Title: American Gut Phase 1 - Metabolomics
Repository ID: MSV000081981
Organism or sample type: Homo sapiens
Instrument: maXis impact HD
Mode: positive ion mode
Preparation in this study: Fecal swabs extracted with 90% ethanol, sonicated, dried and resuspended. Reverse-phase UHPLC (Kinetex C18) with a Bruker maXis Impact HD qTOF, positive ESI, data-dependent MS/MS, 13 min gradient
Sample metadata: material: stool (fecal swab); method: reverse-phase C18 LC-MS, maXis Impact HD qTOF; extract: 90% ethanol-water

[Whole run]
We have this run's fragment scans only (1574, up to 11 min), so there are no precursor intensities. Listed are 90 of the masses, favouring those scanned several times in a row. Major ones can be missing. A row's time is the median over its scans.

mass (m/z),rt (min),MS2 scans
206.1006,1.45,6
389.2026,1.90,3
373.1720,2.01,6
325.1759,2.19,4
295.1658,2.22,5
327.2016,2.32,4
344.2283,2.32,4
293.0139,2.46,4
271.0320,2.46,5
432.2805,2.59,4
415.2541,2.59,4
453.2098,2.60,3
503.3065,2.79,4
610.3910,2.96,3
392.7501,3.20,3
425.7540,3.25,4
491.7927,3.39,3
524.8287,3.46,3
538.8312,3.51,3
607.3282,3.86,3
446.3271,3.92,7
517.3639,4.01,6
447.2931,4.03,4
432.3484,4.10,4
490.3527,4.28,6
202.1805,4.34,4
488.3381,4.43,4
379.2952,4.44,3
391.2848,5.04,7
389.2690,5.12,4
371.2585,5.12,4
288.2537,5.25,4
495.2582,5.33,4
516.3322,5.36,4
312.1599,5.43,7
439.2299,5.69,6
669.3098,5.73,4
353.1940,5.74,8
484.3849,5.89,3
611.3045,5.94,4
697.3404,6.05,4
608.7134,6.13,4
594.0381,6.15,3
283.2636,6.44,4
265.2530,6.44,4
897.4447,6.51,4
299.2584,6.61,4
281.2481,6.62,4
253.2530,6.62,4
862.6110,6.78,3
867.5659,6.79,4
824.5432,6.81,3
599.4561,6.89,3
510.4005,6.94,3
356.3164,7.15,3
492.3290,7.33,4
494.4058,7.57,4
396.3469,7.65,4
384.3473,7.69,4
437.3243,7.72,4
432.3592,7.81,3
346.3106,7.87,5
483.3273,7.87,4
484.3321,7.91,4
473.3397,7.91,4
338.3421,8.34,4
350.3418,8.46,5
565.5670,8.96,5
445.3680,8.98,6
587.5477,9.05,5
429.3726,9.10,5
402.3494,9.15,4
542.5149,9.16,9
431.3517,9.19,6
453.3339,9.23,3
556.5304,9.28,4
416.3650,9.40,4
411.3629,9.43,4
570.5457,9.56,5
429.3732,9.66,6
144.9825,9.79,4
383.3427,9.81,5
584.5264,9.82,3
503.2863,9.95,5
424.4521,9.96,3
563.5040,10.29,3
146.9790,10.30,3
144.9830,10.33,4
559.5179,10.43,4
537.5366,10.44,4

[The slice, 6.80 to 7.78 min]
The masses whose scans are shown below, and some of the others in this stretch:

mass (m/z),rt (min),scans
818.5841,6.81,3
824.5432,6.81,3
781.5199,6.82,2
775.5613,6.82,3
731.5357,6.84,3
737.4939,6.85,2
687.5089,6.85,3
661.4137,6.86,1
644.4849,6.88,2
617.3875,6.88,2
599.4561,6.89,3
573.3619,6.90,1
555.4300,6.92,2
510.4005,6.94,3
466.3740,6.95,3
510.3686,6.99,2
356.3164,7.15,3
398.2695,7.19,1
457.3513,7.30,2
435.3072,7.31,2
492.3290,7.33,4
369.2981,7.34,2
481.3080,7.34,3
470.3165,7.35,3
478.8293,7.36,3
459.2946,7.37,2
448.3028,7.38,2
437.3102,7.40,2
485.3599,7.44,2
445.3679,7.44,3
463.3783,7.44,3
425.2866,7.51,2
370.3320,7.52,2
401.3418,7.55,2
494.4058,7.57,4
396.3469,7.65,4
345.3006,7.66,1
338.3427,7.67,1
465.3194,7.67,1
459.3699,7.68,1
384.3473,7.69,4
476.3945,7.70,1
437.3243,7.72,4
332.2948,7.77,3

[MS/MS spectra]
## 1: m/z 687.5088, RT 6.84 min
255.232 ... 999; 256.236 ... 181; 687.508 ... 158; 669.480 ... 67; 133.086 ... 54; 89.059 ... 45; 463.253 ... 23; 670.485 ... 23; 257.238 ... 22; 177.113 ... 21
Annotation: Best ion formula, uncertain: C35H73O12+. What was isolated is the M+2 isotope of that ion. (p = 0.70)

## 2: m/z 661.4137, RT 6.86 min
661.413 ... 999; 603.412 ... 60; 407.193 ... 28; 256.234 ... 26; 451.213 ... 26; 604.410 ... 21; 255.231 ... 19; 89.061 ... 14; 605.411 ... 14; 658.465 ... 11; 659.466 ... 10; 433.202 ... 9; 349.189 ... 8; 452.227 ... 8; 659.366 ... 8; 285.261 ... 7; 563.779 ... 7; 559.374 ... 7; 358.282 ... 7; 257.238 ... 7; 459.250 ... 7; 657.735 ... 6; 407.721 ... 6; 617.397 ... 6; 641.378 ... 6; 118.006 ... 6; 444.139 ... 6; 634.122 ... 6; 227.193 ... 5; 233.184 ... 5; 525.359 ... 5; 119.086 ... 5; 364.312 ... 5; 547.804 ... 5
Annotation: The ion is C32H62NaO12+. A better scan would help confirm this.

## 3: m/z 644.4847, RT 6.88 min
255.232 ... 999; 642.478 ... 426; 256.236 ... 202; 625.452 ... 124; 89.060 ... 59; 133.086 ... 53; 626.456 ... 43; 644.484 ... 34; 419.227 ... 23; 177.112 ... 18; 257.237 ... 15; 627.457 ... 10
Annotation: Best ion formula, uncertain: C34H71KNO7+. This ion alone may not settle the call. (p = 0.71)

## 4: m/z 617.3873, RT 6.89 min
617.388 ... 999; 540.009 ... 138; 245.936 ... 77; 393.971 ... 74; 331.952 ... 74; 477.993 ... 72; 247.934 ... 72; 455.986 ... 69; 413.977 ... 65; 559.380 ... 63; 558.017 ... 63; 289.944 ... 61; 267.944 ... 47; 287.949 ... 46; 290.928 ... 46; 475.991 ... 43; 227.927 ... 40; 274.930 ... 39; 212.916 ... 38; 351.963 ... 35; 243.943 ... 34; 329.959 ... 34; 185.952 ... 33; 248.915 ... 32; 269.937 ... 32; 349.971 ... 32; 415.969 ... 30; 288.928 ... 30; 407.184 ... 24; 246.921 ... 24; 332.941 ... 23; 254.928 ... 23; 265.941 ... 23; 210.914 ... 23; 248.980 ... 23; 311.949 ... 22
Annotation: Best ion formula, uncertain: C30H58NaO11+. A better scan would help confirm this.

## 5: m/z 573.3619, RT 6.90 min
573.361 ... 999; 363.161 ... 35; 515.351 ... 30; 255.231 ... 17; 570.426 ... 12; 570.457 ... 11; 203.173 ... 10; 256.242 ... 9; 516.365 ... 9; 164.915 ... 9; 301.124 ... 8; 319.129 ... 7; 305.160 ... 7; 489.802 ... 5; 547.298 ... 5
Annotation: The ion is C28H54NaO10+. A better scan would help confirm this.

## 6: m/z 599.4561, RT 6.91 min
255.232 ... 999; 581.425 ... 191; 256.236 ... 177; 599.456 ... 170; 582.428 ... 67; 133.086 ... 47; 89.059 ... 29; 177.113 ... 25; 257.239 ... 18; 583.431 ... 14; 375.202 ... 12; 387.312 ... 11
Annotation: Best ion formula, uncertain: C31H65O10+. What was isolated is the M+2 isotope of that ion. (p = 0.63)

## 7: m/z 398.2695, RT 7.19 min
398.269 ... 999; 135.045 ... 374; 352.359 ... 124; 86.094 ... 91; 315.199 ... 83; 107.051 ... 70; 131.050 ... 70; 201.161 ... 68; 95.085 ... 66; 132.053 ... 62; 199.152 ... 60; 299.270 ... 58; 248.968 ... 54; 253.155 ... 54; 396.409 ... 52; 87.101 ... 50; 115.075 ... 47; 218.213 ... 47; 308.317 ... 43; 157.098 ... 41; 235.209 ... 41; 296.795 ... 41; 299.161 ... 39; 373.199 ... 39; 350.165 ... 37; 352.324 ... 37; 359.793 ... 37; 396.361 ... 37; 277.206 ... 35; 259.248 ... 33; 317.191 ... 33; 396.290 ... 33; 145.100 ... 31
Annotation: Best ion formula, uncertain: C25H36NO3+.

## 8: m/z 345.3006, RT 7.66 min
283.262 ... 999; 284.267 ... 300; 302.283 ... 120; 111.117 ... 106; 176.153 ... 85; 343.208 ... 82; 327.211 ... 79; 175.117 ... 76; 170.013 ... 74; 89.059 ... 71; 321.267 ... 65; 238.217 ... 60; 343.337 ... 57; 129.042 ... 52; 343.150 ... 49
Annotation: Tentatively 2-(2-hydroxyethoxy)ethyl hexadecanoate, CCCCCCCCCCCCCCCC(=O)OCCOCCO or a related isomer (C20H40O4, [M+H]+). (p = 0.62) Likely class: Fatty Acyls. A better scan would help confirm this.

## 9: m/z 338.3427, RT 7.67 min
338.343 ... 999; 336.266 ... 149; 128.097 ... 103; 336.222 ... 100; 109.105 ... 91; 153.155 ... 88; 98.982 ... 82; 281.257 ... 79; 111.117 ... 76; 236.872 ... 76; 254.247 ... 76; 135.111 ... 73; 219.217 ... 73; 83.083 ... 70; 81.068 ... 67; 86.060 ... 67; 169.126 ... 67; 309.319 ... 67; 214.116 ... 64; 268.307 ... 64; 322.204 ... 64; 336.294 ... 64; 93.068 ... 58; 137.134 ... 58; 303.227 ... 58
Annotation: The ion is C22H44NO+. A better scan would help confirm this.

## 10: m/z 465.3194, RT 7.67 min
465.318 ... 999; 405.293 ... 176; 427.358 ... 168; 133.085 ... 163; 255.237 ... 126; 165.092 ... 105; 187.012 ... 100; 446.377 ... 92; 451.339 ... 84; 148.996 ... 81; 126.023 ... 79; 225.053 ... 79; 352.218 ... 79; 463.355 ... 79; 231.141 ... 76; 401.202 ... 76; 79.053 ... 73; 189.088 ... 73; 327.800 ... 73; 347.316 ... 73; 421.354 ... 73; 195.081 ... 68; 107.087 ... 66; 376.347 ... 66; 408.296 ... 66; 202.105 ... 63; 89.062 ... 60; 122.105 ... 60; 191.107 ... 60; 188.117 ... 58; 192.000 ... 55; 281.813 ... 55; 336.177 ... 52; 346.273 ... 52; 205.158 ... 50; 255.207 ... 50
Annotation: Best ion formula, uncertain: C27H45O6+. A better scan would help confirm this.

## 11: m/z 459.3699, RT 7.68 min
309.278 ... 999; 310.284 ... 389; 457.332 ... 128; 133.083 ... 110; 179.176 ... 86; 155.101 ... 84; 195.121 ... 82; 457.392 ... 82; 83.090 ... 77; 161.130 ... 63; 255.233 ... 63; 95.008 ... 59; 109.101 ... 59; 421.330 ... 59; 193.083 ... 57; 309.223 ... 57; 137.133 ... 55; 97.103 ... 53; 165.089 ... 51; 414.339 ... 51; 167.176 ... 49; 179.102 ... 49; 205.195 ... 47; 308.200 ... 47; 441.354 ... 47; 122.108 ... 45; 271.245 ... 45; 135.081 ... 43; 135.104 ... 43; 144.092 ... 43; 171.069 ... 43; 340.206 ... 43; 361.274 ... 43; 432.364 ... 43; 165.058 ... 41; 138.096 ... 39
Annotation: Likely formula C26H50O6 ([M+H]+, ion C26H51O6+). A better scan would help confirm this. (p = 0.77)

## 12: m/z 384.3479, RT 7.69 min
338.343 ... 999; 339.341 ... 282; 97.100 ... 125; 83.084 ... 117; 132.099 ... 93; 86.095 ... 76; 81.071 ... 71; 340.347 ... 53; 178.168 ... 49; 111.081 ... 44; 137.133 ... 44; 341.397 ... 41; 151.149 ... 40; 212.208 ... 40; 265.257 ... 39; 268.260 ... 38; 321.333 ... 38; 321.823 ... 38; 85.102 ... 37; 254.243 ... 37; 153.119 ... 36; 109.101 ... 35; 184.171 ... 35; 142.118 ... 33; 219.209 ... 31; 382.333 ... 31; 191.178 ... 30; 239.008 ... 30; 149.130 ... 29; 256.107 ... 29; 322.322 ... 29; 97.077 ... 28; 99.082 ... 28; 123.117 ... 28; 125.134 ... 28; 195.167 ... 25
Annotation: Losses from the precursor: CH2O2 to 338.343. Likely formula C23H45NO3 ([M+H]+, ion C23H46NO3+). (p = 0.83)

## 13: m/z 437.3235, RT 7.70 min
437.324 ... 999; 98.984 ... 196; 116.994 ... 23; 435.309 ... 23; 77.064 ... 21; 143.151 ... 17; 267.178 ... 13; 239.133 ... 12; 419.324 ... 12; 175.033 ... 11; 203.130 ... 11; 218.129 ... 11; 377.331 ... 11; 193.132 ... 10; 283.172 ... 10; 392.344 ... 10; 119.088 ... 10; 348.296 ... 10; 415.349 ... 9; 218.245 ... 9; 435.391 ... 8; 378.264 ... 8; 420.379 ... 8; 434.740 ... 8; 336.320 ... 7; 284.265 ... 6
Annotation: Best ion formula, uncertain: C24H46NaO5+. This ion alone may not settle the call. (p = 0.61)

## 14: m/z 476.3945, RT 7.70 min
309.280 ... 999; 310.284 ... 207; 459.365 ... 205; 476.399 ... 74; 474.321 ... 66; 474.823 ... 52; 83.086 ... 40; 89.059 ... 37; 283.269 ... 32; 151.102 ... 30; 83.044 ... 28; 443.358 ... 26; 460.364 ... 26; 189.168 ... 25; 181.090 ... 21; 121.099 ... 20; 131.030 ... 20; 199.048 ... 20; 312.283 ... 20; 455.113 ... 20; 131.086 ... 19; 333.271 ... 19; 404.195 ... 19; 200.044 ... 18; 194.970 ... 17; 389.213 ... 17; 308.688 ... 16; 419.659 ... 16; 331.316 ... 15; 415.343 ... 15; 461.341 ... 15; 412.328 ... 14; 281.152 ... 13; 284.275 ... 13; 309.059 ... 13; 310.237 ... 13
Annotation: Appears at about the same time as scan 11, and together they fit one molecule, C26H50O6, as [M+H]+ there and [M+NH4]+ here. That would make the ion C26H54NO6+.

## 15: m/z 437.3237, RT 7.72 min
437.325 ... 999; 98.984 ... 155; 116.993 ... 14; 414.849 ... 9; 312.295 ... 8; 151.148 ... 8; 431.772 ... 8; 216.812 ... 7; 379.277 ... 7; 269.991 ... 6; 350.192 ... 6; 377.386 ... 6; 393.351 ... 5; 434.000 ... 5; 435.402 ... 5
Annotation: Best ion formula, uncertain: C24H46NaO5+. This ion alone may not settle the call. (p = 0.68)

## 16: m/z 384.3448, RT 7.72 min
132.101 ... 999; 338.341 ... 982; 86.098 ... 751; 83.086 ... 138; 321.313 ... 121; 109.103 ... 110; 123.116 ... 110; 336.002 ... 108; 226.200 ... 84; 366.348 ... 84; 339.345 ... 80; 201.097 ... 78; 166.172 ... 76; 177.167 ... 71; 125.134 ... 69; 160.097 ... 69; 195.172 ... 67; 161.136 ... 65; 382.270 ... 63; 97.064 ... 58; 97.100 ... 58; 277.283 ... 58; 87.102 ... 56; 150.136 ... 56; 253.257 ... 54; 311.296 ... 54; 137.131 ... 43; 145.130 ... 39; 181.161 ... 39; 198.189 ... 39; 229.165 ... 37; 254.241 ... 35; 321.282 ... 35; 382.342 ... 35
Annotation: Losses from the precursor: CH2O2 to 338.341. Best ion formula, uncertain: C23H46NO3+. (p = 0.62) Likely class: Carboxylic acids and derivatives.

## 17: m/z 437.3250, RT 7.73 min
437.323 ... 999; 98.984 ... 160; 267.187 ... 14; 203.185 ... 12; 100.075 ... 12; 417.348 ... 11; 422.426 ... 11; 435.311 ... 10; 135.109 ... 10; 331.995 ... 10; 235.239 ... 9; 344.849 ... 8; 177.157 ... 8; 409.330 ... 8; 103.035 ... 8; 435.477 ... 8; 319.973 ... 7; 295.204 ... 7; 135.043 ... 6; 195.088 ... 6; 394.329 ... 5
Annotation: Best ion formula, uncertain: C24H46NaO5+. This ion alone may not settle the call. (p = 0.56)

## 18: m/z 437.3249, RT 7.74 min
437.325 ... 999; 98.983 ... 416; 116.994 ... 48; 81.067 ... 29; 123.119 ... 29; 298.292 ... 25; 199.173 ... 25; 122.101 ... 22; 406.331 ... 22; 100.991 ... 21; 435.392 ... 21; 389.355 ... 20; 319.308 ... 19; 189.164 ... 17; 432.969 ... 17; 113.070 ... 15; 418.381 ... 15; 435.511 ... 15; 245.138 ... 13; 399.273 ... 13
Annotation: Best ion formula, uncertain: C24H46NaO5+. This ion alone may not settle the call. (p = 0.57)

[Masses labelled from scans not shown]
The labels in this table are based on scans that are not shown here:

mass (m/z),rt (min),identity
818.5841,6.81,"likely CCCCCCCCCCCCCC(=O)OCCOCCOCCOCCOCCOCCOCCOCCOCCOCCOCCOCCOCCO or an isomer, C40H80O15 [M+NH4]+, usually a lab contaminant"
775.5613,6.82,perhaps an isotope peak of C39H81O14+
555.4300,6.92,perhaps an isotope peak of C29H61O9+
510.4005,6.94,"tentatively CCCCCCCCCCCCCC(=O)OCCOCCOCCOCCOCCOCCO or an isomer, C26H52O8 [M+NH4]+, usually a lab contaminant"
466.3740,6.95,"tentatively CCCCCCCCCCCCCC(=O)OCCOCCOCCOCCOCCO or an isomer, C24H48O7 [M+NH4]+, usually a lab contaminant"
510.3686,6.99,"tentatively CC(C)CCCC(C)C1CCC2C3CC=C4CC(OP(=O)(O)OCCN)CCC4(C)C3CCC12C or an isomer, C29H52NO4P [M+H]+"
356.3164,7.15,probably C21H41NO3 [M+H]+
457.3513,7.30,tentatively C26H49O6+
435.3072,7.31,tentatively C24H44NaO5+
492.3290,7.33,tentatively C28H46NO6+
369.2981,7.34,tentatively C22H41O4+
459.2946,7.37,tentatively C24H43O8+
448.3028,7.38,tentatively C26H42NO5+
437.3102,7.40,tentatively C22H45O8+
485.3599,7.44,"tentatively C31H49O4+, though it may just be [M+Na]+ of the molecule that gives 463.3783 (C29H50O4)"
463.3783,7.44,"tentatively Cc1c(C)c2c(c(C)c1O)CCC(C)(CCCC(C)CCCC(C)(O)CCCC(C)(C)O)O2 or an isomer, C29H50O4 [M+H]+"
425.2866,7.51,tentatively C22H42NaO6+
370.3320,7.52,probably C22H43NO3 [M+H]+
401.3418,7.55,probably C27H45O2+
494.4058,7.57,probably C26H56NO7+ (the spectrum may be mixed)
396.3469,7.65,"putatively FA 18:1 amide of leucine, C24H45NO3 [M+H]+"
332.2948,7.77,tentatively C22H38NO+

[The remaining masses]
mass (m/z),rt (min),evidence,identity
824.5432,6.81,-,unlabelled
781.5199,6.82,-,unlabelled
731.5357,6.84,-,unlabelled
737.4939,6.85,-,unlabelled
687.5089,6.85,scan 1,perhaps an isotope peak of C35H73O12+
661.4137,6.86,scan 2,probably C32H62NaO12+
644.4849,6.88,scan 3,tentatively C34H71KNO7+
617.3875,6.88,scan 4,tentatively C30H58NaO11+
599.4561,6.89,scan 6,perhaps an isotope peak of C31H65O10+
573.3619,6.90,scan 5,probably C28H54NaO10+
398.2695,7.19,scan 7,tentatively C25H36NO3+
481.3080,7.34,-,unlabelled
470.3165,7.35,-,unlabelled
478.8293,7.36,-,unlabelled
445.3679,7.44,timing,probably [M+H-H2O]+ of the molecule that gives 463.3783 (C29H50O4)
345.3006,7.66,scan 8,"tentatively 2-(2-hydroxyethoxy)ethyl hexadecanoate or an isomer, C20H40O4 [M+H]+, usually a lab contaminant"
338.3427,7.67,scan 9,probably C22H44NO+
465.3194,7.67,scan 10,tentatively C27H45O6+
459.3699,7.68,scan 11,probably C26H50O6 [M+H]+
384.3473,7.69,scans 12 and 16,probably C23H45NO3 [M+H]+
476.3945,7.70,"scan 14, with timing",probably [M+NH4]+ of the molecule that gives 459.3699 (C26H50O6)
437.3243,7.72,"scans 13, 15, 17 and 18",tentatively C24H46NaO5+

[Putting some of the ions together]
- At 7.44 min, 2 masses probably come from one molecule, tentatively Cc1c(C)c2c(c(C)c1O)CCC(C)(CCCC(C)CCCC(C)(O)CCCC(C)(C)O)O2 or an isomer (C29H50O4): 463.3783 [M+H]+ and 445.3679 [M+H-H2O]+.
- At 7.68 min, 2 masses probably come from one molecule, C26H50O6: 459.3699 [M+H]+ and 476.3945 [M+NH4]+.